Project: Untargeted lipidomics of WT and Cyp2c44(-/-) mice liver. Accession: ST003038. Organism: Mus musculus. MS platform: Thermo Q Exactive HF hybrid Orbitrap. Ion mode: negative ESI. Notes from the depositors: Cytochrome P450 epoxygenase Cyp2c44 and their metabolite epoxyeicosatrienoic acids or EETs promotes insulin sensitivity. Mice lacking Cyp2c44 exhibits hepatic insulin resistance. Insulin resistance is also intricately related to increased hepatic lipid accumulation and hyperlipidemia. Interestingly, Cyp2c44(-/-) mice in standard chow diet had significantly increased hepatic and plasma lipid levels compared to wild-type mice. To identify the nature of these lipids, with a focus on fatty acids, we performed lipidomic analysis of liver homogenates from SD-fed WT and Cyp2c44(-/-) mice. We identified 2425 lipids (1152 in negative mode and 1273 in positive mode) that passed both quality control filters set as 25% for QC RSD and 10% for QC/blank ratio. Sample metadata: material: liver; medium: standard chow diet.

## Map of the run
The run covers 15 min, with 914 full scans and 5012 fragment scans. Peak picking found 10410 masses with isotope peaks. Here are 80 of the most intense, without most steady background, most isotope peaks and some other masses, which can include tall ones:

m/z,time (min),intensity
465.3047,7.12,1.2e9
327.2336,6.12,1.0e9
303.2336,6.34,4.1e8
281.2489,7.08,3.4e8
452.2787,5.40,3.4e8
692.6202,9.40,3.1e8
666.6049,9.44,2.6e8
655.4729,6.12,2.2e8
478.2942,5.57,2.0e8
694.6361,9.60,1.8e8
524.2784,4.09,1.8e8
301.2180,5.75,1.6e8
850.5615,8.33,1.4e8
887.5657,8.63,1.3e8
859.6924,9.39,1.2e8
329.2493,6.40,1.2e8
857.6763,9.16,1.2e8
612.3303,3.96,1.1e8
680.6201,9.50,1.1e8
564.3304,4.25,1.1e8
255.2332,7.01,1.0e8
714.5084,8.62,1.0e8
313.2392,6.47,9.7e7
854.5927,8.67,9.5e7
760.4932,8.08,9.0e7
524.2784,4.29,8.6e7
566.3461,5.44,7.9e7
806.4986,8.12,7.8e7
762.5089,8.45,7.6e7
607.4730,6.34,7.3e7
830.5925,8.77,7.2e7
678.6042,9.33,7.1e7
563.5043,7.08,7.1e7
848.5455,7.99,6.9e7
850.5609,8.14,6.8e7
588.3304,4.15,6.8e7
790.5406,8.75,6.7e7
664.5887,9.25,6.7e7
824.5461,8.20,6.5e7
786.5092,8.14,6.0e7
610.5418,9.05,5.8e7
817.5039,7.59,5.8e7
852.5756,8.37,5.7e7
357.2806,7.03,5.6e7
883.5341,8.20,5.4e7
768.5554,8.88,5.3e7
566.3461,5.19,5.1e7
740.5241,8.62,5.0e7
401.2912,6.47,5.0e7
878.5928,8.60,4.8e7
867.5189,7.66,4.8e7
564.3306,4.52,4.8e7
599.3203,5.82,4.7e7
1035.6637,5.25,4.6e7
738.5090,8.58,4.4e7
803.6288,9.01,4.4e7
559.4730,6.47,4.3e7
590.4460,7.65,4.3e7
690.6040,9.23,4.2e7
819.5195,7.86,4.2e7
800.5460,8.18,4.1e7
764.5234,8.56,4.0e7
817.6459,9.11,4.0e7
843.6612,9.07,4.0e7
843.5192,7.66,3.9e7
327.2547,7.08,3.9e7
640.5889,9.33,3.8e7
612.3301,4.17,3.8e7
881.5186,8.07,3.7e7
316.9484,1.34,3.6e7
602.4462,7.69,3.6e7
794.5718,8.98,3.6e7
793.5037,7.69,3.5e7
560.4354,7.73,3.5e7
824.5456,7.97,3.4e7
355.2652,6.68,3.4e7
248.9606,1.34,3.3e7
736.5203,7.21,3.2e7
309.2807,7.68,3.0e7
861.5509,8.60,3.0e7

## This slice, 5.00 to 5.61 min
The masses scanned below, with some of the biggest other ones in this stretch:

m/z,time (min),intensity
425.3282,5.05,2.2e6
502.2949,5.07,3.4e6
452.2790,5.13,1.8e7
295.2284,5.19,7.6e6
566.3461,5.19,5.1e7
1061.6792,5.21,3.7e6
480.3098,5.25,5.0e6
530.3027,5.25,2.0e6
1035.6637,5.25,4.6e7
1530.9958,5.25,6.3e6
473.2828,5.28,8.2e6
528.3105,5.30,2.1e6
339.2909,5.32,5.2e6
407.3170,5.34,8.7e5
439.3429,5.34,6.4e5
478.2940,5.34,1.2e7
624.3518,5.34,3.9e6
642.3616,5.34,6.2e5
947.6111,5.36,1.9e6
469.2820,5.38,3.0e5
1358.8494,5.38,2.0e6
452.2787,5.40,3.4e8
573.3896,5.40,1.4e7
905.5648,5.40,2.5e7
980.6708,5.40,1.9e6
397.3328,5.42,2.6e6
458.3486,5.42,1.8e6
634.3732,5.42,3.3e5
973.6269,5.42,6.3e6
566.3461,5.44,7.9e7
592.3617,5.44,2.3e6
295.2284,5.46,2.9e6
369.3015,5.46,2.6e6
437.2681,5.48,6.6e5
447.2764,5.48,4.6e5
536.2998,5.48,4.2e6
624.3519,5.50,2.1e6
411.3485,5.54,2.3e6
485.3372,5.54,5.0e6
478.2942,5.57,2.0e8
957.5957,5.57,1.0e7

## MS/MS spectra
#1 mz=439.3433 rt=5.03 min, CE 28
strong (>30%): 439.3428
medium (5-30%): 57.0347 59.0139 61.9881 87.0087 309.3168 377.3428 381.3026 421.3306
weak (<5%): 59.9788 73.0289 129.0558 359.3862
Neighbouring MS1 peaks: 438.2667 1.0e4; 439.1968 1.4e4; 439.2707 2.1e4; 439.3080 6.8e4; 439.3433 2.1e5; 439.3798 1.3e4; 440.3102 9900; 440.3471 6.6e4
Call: Ion formula C26H47O5-; adduct and structure open.
Assigned peaks:
  57.0347: C3H5O-
  59.0139: C2H3O2-
  73.0289: C3H5O2-
  87.0087: C3H3O3-
  129.0558: C6H9O3-
  309.3168: C21H41O-
  377.3428: C25H45O2-
  381.3026: C23H41O4-
  439.3428: C26H47O5- precursor

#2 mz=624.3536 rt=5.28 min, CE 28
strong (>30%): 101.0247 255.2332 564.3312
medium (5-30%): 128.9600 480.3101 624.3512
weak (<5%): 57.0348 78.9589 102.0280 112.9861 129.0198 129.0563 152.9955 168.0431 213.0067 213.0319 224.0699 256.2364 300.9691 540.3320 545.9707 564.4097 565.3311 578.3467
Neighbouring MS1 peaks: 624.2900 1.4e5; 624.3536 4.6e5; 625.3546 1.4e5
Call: Tentatively the lipid PC 20:1;O (C28H54NO9P, [M+HCOO]-).
Assigned peaks:
  57.0348: C3H5O-
  101.0247: C4H5O3-
  129.0563: C6H9O3-
  224.0699: C7H15NO5P-
  255.2332: C16H31O2-
  480.3101: C23H47NO7P-
  564.3312: C27H51NO9P-
  624.3512: C29H55NO11P- precursor

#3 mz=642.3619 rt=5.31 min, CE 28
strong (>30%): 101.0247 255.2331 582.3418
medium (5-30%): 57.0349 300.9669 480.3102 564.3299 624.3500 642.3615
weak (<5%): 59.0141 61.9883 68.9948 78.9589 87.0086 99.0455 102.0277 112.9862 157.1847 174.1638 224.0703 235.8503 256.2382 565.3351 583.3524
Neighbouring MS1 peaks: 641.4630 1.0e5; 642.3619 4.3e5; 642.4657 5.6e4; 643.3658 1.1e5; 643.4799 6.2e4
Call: Tentatively the lipid PC 20:0;O2 (C28H56NO10P, [M+HCOO]-).
Assigned peaks:
  57.0349: C3H5O-
  101.0247: C4H5O3-
  224.0703: C7H15NO5P-
  255.2331: C16H31O2-
  480.3102: C23H47NO7P-
  564.3299: C27H51NO9P-
  582.3418: C27H53NO10P-
  624.3500: C29H55NO11P-
  642.3615: C29H57NO12P- precursor

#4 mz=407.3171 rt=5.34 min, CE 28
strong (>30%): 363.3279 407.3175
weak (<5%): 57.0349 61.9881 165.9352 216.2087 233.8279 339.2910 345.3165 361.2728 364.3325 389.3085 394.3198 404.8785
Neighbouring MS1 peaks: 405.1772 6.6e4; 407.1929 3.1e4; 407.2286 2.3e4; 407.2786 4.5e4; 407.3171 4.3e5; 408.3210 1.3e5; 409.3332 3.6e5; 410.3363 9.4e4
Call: Ion C25H43O4-, likely [M-H]- of C25H44O4; structure open. Likely class: Fatty Acyls.
Assigned peaks:
  339.2910: C21H39O3-
  363.3279: C24H43O2-
  407.3175: C25H43O4- precursor

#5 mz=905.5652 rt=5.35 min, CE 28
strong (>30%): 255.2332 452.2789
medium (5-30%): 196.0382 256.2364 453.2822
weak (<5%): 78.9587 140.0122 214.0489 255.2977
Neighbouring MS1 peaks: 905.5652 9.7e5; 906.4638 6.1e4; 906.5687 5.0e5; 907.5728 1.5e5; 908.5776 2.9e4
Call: Ion formula C42H87N2O14P2-; adduct and structure open. Likely class: Glycerophospholipids.
Assigned peaks:
  196.0382: C5H11NO5P-
  255.2332: C16H31O2-
  452.2789: C21H43NO7P-

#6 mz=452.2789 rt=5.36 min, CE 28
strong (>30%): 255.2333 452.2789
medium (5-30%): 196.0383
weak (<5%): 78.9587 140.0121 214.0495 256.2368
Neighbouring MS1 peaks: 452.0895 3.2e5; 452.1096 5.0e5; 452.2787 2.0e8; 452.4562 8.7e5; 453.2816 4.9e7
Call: [M-H]- of LPE 16:0, C21H44NO7P (rule-based lipid annotation).
Assigned peaks:
  196.0383: C5H11NO5P-
  255.2333: C16H31O2-
  452.2789: C21H43NO7P- precursor

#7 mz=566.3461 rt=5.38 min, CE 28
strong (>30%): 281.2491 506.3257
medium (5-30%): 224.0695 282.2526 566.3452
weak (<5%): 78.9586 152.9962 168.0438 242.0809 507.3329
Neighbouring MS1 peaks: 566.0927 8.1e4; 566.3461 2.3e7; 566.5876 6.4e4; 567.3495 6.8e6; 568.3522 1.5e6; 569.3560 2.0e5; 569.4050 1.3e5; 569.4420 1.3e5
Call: Level 3: LPC 18:1 | C26H52NO7P | [M+HCOO]-.
Assigned peaks:
  224.0695: C7H15NO5P-
  281.2491: C18H33O2-
  506.3257: C25H49NO7P-
  566.3452: C27H53NO9P- precursor

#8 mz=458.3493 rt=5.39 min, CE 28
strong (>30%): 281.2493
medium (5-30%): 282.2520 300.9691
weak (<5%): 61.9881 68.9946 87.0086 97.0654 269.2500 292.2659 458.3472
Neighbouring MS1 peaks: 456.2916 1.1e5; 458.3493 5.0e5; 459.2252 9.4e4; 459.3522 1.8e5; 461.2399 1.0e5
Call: Formula only (level 4): ion C25H48NO6-; adduct uncertain.
Assigned peaks:
  281.2493: C18H33O2-
  458.3472: C25H48NO6- precursor

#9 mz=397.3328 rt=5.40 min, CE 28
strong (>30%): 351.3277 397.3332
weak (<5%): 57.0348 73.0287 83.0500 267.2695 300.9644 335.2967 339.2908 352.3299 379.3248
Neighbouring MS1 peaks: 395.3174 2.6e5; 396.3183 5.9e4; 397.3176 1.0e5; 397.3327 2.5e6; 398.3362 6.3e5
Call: Ion formula C24H45O4-; adduct and structure open.
Assigned peaks:
  57.0348: C3H5O-
  351.3277: C23H43O2-
  397.3332: C24H45O4- precursor

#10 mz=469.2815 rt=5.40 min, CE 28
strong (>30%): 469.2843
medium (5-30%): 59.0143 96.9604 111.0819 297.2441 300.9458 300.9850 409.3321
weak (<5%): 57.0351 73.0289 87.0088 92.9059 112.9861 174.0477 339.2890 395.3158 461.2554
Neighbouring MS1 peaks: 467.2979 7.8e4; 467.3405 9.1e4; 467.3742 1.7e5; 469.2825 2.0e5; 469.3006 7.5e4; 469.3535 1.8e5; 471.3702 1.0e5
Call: Low-mass fragments fit 111.0819 C7H11O-, 87.0088 C3H3O3-, 73.0289 C3H5O2-, 59.0143 C2H3O2-, 57.0351 C3H5O-. No formula scored well. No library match. The spectrum may be mixed.

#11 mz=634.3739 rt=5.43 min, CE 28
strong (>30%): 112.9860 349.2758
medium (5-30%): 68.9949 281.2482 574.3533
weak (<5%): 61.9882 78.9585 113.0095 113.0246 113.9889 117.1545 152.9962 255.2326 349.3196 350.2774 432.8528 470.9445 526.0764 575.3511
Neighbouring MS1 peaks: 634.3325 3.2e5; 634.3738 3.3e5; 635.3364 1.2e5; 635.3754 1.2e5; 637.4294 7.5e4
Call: Ion C31H57NO10P-, likely [M+HCOO]- of C30H56NO8P; structure open. Much of the strong signal is not assigned to this ion.

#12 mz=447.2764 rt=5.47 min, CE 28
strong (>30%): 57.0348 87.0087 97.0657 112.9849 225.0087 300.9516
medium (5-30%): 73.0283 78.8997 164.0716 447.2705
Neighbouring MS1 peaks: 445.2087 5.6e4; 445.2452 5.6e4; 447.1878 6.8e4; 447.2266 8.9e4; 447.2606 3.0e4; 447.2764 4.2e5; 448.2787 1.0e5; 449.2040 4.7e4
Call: Low-mass fragments fit 87.0087 C3H3O3-, 57.0348 C3H5O-. No formula scored well. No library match.

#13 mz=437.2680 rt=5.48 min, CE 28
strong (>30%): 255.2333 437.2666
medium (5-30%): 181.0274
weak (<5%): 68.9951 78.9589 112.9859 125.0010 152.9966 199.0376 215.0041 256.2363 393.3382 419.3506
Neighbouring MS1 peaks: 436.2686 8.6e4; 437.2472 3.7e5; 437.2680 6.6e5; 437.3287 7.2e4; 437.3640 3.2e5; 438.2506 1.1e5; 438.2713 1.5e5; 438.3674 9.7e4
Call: Ion C21H42O7P-, likely [M-H]- of C21H43O7P; structure open. Likely class: Glycerophospholipids.
Assigned peaks:
  78.9589: O3P-
  181.0274: C5H10O5P-
  255.2333: C16H31O2-
  437.2666: C21H42O7P- precursor
Structure candidates for C21H43O7P [M-H]-, most likely first:
  CCCCCCCCCCCCCCCC(=O)OCC(O)COP(=O)(O)OCC 0.50
  CCCCCCCCCCCCCCCC(=O)OCC(O)COP(=O)(OC)OC 0.10
  CCCCCCCCCCCCCCCC(=O)OC(CO)COP(=O)(O)OCC (in silico) 0.04
  not listed 0.36

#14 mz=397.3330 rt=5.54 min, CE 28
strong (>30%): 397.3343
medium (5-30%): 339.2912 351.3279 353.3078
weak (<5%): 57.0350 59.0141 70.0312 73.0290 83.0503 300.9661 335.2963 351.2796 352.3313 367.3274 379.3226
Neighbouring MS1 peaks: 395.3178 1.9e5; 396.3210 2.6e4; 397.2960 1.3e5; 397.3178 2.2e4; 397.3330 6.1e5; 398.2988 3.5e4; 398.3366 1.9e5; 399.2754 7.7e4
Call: Ion formula C24H45O4-; adduct and structure open.
Assigned peaks:
  57.0350: C3H5O-
  59.0141: C2H3O2-
  73.0290: C3H5O2-
  335.2963: C22H39O2-
  339.2912: C21H39O3-
  351.3279: C23H43O2-
  353.3078: C22H41O3-
  379.3226: C24H43O3-
  397.3343: C24H45O4- precursor

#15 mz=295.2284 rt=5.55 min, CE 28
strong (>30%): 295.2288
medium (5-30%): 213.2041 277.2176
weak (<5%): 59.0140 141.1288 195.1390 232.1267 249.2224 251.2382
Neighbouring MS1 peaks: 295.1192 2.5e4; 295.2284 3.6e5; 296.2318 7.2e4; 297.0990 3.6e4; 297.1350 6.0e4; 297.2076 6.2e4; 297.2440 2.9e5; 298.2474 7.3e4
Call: Ion formula C18H31O3-; adduct and structure open.
Assigned peaks:
  59.0140: C2H3O2-
  141.1288: C9H17O-
  195.1390: C12H19O2-
  249.2224: C17H29O-
  251.2382: C17H31O-
  277.2176: C18H29O2-
  295.2288: C18H31O3- precursor

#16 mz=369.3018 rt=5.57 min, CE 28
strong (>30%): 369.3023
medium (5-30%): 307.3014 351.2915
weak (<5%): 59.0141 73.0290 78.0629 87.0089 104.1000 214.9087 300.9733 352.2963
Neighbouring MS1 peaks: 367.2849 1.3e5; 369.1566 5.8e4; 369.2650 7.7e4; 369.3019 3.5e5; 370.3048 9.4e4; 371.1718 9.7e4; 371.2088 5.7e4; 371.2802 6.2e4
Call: Ion formula C22H41O4-; adduct and structure open.
Assigned peaks:
  59.0141: C2H3O2-
  73.0290: C3H5O2-
  87.0089: C3H3O3-
  307.3014: C21H39O-
  351.2915: C22H39O3-
  369.3023: C22H41O4- precursor

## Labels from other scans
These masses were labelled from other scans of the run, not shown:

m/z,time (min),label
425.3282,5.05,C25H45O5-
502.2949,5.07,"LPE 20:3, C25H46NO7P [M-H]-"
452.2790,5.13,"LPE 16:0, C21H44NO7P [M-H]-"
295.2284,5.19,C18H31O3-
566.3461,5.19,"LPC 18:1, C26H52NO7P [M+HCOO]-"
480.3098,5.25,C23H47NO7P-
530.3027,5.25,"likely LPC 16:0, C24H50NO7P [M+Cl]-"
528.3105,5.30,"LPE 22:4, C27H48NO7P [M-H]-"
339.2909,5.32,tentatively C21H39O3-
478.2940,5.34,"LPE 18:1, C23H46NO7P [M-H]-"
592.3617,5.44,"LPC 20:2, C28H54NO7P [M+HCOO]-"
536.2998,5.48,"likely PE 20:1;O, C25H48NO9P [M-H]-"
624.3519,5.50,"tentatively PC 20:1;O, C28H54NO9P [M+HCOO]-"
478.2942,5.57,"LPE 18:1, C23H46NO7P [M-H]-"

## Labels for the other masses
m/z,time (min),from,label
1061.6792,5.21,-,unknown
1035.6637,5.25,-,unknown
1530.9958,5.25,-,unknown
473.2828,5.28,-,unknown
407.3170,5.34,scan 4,probably C25H44O4 [M-H]-
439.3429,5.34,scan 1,C26H47O5-
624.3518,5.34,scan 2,"tentatively PC 20:1;O, C28H54NO9P [M+HCOO]-"
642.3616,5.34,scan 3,"tentatively PC 20:0;O2, C28H56NO10P [M+HCOO]-"
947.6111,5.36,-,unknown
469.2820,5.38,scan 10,unknown
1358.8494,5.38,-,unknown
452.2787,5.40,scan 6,"LPE 16:0, C21H44NO7P [M-H]-"
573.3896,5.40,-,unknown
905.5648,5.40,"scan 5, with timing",probably [2M-H]- of the molecule that gives 452.2787 (LPE 16:0)
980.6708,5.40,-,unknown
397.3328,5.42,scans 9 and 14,C24H45O4-
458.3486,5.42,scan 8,C25H48NO6-
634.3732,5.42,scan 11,probably C30H56NO8P [M+HCOO]- (the spectrum may be mixed)
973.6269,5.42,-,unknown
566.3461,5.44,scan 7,"LPC 18:1, C26H52NO7P [M+HCOO]-"
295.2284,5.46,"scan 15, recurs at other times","C18H31O3- (perhaps background, or a peak's tail)"
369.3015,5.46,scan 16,C22H41O4-
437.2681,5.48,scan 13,probably C21H43O7P [M-H]-
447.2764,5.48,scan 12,unknown
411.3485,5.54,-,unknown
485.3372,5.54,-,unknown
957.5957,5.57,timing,probably [2M-H]- of the molecule that gives 478.2942 (LPE 18:1)

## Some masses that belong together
- At 5.40 min, 2 masses probably come from one molecule, LPE 16:0 (C21H44NO7P): 452.2787 [M-H]- and 905.5648 [2M-H]-.
- At 5.57 min, 2 masses probably come from one molecule, LPE 18:1 (C23H46NO7P): 478.2942 [M-H]- and 957.5957 [2M-H]-.